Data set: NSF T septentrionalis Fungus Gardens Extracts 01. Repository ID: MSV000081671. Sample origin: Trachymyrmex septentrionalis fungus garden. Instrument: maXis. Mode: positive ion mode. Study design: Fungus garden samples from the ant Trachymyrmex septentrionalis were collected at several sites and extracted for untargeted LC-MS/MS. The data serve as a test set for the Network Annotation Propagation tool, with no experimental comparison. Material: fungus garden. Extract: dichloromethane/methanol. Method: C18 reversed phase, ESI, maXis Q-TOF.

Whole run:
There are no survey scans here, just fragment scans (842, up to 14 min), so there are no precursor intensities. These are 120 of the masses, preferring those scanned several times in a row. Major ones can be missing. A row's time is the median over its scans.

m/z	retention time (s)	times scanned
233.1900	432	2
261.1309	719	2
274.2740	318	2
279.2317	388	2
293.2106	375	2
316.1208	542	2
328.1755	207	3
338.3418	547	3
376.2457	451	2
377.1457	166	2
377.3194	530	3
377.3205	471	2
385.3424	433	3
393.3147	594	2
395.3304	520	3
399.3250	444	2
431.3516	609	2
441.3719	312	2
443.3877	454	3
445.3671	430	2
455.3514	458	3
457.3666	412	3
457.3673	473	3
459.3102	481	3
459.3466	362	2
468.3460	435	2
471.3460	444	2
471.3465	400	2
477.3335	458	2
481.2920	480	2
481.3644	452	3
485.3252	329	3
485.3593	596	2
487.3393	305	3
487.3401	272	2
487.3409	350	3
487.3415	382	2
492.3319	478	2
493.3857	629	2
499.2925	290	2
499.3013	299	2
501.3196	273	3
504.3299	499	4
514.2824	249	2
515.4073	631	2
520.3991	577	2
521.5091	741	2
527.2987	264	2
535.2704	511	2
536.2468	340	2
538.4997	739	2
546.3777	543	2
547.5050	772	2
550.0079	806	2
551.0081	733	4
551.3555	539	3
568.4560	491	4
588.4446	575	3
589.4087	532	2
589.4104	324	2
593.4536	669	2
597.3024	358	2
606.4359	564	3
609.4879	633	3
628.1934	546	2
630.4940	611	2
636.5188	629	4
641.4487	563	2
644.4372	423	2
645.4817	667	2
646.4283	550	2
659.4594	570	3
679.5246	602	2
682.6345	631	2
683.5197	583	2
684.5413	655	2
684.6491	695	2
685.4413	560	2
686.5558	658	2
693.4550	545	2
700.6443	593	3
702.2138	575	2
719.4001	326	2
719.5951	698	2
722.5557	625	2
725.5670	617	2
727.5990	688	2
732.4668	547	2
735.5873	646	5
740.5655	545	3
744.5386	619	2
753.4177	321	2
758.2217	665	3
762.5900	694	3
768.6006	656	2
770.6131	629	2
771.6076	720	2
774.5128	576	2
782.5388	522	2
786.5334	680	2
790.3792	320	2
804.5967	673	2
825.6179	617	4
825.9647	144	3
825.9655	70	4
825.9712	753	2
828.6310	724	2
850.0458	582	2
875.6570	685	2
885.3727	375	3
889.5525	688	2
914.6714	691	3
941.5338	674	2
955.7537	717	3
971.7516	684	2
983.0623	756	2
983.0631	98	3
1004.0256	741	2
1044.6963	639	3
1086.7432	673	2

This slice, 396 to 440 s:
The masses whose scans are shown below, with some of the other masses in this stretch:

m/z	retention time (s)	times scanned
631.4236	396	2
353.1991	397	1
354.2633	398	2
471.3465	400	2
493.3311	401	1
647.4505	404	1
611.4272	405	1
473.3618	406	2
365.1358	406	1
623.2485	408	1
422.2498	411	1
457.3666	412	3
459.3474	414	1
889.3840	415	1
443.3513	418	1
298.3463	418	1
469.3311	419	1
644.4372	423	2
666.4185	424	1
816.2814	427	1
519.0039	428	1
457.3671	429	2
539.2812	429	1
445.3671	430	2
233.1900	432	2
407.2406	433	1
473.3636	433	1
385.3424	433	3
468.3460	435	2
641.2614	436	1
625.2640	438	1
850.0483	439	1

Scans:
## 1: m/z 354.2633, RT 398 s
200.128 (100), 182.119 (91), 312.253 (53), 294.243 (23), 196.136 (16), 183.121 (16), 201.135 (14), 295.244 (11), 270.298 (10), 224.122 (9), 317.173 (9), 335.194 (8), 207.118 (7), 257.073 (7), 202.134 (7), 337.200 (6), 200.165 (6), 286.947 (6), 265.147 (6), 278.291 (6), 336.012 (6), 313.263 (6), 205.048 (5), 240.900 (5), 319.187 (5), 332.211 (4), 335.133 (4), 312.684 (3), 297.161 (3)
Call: Ion formula probably C20H36NO4+. A better scan would help confirm this.
Annotated peaks: 200.128 C10H18NO3+; 294.243 C18H32NO2+ (loss of C2H4O2); 312.253 C18H34NO3+ (loss of C2H2O)

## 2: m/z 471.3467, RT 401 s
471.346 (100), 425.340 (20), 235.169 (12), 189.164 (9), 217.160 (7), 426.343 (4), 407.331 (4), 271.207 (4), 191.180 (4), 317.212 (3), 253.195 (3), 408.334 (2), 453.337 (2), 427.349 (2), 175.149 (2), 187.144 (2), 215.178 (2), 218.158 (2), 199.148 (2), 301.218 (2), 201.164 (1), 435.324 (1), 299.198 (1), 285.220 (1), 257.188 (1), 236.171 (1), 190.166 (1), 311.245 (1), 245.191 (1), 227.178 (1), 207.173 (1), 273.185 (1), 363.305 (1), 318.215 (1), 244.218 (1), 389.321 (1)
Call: [M+H]+ of C30H46O4; best candidate, uncertain: enoxolone, CC1(C(=O)O)CCC2(C)CCC3(C)C(=CC(=O)C4C5(C)CCC(O)C(C)(C)C5CCC43C)C2C1.
Candidates for C30H46O4 [M+H]+, with the chance of each: enoxolone, CC1(C(=O)O)CCC2(C)CCC3(C)C(=CC(=O)C4C5(C)CCC(O)C(C)(C)C5CCC43C)C2C1 (59%); Obtusilin, CC1CCC2(C(=O)O)CCC3(C)C(=CC(=O)C4C5(C)CCC(O)C(C)(C)C5CCC43C)C2C1C (7%); CC1(C)CCC2(C(=O)O)CCC3(C)C(=CC(=O)C4C5(C)CCC(O)C(C)(C)C5CCC43C)C2C1 (5%); other (29%)
Annotated peaks: 175.149 C13H19+; 189.164 C14H21+; 191.180 C14H23+; 199.148 C15H19+; 201.164 C15H21+; 207.173 C14H23O+; 227.178 C17H23+; 235.169 C15H23O2+; 253.195 C19H25+; 273.185 C18H25O2+; 285.220 C20H29O+; 317.212 C20H29O3+; 363.305 C27H39+; 389.321 C29H41+; 407.331 C29H43O+ (loss of CH2O2 + H2O); 425.340 C29H45O2+ (loss of CH2O2); 435.324 C30H43O2+ (loss of 2 H2O); 453.337 C30H45O3+ (loss of H2O); 471.346 precursor

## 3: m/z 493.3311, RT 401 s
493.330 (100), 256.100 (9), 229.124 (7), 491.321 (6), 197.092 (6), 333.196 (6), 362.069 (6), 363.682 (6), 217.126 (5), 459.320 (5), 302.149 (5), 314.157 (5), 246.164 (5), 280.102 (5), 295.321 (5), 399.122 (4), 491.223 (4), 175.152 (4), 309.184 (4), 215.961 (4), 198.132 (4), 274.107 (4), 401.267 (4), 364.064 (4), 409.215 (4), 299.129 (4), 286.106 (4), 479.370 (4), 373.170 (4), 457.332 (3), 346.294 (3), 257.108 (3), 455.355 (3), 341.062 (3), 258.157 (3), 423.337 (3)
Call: Ion formula probably C30H46NaO4+. Another ion of the same compound would help confirm this.

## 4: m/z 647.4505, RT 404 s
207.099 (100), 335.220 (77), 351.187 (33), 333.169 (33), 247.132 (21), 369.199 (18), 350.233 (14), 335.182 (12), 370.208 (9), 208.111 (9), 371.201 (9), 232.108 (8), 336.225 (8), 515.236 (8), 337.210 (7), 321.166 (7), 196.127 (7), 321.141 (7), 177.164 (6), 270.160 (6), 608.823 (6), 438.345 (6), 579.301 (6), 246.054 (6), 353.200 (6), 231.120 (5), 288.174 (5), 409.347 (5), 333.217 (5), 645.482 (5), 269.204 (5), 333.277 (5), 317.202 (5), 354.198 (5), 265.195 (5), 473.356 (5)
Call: Ion formula probably C36H64NaO8+. The call may need more than this one scan.
Annotated peaks: 177.164 C13H21+; 207.099 C10H16NaO3+; 231.120 C9H20NaO5+; 247.132 C15H19O3+; 265.195 C20H25+; 321.166 C16H26NaO5+; 333.169 C19H25O5+; 335.182 C17H28NaO5+

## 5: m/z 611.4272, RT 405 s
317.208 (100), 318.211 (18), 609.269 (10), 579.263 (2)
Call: Ion formula probably C36H60NaO6+.
Annotated peaks: 317.208 C18H30NaO3+

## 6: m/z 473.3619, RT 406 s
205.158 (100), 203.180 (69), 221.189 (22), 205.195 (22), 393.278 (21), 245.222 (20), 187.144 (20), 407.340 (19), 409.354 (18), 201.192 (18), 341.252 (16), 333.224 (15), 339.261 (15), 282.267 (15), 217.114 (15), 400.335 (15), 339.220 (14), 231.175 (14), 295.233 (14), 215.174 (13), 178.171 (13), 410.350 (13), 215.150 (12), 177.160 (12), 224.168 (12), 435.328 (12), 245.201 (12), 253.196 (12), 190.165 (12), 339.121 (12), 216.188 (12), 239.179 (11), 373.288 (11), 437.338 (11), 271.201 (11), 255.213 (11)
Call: Likely formula C30H48O4 ([M+H]+, ion C30H49O4+). Much of the strong signal is not assigned to this ion.

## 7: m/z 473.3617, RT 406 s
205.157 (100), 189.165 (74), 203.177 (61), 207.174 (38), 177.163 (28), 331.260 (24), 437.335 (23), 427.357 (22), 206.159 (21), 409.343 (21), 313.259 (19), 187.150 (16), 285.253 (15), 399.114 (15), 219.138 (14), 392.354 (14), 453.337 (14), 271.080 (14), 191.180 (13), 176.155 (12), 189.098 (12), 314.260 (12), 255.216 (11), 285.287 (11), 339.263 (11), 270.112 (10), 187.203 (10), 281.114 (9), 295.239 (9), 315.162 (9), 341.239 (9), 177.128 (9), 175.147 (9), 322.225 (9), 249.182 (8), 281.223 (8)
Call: Likely formula C30H48O4 ([M+H]+, ion C30H49O4+).

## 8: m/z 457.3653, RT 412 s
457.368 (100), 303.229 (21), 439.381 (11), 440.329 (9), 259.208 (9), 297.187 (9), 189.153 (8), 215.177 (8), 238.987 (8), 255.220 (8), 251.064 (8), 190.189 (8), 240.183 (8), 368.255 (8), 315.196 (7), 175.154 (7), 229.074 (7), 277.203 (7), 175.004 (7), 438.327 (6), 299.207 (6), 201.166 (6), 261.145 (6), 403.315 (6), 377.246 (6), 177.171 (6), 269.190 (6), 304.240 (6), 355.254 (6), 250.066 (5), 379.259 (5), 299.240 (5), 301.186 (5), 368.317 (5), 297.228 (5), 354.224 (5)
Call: The ion is C30H49O3+. A better scan would help confirm this.

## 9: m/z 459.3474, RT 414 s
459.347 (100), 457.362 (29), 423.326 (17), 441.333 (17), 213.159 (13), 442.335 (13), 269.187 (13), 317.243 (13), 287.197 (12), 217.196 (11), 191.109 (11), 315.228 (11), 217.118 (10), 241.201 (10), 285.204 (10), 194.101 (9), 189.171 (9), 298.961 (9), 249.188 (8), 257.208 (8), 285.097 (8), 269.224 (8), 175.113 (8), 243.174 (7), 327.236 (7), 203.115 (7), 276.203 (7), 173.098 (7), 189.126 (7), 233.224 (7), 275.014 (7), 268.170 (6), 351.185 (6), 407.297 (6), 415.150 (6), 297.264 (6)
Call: Ion formula probably C29H47O4+.

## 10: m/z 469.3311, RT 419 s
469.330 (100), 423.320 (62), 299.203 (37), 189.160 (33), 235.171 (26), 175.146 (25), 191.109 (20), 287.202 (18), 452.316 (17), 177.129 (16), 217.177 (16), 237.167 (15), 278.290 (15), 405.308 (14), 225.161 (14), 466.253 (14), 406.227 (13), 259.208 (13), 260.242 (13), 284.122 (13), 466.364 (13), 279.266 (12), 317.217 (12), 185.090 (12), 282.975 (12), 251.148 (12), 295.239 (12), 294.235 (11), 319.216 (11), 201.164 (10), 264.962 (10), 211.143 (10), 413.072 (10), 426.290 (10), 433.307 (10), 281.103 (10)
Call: Ion formula probably C30H45O4+. Much of the strong signal is not assigned to this ion.

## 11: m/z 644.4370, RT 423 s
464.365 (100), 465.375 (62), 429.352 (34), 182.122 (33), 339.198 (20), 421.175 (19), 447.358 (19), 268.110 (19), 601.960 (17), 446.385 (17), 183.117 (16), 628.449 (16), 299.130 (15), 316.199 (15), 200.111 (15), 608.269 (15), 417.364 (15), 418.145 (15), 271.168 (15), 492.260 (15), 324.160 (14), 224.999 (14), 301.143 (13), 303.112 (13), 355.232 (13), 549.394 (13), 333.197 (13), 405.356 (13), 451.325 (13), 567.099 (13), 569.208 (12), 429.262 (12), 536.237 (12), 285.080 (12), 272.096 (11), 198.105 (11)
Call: Ion formula probably C34H62NO10+.

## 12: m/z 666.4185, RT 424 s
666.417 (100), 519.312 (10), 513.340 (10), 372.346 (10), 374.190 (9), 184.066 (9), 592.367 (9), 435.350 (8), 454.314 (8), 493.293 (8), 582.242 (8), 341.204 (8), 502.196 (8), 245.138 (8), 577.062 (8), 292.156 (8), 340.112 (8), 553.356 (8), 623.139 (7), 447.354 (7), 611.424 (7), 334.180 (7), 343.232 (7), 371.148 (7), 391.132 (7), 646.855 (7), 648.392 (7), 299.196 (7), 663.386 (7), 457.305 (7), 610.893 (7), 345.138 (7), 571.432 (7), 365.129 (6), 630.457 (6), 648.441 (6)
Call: Ion formula probably C34H61NNaO10+. Another ion of the same compound would help confirm this.

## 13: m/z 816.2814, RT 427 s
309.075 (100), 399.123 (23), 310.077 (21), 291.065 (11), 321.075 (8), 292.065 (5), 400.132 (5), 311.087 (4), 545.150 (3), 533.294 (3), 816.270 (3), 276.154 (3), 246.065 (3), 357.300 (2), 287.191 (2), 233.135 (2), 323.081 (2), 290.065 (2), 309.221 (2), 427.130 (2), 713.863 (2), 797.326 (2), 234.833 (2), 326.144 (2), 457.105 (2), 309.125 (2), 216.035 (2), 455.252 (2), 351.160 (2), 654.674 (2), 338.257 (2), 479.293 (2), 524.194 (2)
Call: Ion formula probably C50H42NO10+.
Candidates for C50H38O10 [M+NH4]+, with the chance of each: O=C(Cc1ccccc1)Oc1c(OC(=O)Cc2ccccc2)c(-c2ccc(O)cc2)c(OC(=O)Cc2ccccc2)c(OC(=O)Cc2ccccc2)c1-c1ccc(O)cc1 (51%); other (49%)
Annotated peaks: 291.065 C18H11O4+; 309.075 C18H13O5+; 321.075 C19H13O5+; 399.123 C25H19O5+; 400.132 C28H18NO2+

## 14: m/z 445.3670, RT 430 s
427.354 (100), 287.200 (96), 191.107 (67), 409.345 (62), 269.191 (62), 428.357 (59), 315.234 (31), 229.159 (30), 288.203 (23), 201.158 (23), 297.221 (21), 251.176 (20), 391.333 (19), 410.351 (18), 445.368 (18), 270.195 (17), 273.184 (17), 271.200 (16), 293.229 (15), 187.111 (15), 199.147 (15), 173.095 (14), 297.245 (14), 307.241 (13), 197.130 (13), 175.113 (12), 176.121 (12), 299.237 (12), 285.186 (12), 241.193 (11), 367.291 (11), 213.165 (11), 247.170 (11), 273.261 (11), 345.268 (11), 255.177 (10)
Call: The ion is C29H49O3+. A better scan would help confirm this.

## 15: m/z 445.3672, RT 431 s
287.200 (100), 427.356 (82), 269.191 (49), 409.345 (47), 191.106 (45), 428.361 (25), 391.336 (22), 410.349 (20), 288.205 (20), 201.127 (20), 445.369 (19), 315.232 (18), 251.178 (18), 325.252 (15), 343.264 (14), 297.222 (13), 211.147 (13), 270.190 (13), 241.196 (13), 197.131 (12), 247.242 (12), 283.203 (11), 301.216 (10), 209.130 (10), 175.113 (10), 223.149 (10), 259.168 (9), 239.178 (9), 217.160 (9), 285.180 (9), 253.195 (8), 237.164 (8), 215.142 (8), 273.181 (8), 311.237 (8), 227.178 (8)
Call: Likely formula C29H48O3 ([M+H]+, ion C29H49O3+). Likely class: Steroids and steroid derivatives.
Annotated peaks: 191.106 C12H15O2+; 201.127 C14H17O+; 211.147 C16H19+; 223.149 C17H19+; 237.164 C18H21+; 247.242 C18H31+; 259.168 C17H23O2+; 287.200 C19H27O2+; 301.216 C20H29O2+; 315.232 C21H31O2+; 343.264 C23H35O2+; 391.336 C29H43+ (loss of 3 H2O); 409.345 C29H45O+ (loss of 2 H2O); 427.356 C29H47O2+ (loss of H2O); 445.369 precursor

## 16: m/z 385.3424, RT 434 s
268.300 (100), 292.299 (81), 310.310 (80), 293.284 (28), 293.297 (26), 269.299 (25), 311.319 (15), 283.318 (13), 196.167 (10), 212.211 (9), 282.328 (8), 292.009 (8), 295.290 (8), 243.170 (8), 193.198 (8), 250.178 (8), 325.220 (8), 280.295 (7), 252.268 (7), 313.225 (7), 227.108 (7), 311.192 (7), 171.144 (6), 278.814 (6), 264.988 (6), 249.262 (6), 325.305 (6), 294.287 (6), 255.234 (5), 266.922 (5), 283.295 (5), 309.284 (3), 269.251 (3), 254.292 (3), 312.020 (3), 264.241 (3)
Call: Ion formula probably C22H45N2O3+.
Annotated peaks: 243.170 C12H23N2O3+; 252.268 C17H34N+; 268.300 C18H38N+; 292.299 C20H38N+ (loss of C2H7NO3); 293.284 C20H37O+ (loss of C2H8N2O2); 310.310 C20H40NO+ (loss of C2H5NO2)

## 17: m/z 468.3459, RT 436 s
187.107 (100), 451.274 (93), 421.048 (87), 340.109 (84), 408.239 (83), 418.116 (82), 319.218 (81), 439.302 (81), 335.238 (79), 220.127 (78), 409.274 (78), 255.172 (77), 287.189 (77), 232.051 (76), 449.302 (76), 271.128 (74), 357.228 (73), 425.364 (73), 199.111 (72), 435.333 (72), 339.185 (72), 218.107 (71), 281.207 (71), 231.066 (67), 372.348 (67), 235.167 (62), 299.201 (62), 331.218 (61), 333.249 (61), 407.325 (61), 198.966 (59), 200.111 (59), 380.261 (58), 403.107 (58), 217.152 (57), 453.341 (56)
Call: Ion formula probably C30H46NO3+. Much of the strong signal is not assigned to this ion.

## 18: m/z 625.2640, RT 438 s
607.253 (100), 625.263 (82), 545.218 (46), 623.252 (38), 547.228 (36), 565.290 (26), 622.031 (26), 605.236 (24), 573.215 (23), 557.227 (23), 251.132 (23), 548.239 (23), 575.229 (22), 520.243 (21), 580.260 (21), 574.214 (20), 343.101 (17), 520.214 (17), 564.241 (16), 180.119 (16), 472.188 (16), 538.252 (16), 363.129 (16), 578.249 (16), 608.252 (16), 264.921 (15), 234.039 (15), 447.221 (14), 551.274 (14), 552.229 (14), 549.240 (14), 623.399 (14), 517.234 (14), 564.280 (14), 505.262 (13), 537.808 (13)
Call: Ion formula probably C35H37N4O7+.
Annotated peaks: 234.039 C11H8NO5+; 363.129 C16H19N4O6+; 517.234 C30H33N2O6+; 520.214 C33H30NO5+; 520.243 C29H34N3O6+; 545.218 C33H29N4O4+; 547.228 C30H33N3O7+•; 548.239 C30H34N3O7+ (loss of C5H3N); 549.240 C34H33N2O5+ (loss of CH4N2O2); 557.227 C32H33N2O7+ (loss of C3H4N2); 573.215 C34H29N4O5+; 575.229 C34H31N4O5+; 607.253 C35H35N4O6+ (loss of H2O); 625.263 precursor

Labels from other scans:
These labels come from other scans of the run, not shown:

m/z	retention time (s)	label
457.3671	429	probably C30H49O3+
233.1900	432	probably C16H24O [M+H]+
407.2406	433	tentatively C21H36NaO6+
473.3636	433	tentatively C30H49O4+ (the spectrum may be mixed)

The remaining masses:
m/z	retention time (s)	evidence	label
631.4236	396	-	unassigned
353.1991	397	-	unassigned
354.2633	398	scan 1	tentatively C20H36NO4+
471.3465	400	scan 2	tentatively enoxolone, C30H46O4 [M+H]+
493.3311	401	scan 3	tentatively C30H46NaO4+
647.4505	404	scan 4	tentatively C36H64NaO8+
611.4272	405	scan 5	tentatively C36H60NaO6+
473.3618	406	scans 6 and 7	probably C30H48O4 [M+H]+ (the spectrum may be mixed)
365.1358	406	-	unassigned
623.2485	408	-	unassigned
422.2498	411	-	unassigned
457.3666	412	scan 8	probably C30H49O3+
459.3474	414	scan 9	tentatively C29H47O4+
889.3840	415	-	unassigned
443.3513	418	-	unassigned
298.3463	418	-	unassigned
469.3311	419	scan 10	tentatively C30H45O4+ (the spectrum may be mixed)
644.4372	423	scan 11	tentatively C34H62NO10+
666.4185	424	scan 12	tentatively C34H61NNaO10+
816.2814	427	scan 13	tentatively C50H42NO10+
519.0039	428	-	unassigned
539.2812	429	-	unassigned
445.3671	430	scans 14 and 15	probably C29H48O3 [M+H]+
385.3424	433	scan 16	tentatively C22H45N2O3+
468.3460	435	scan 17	tentatively C30H46NO3+ (the spectrum may be mixed)
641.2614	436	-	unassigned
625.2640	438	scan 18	tentatively C35H37N4O7+
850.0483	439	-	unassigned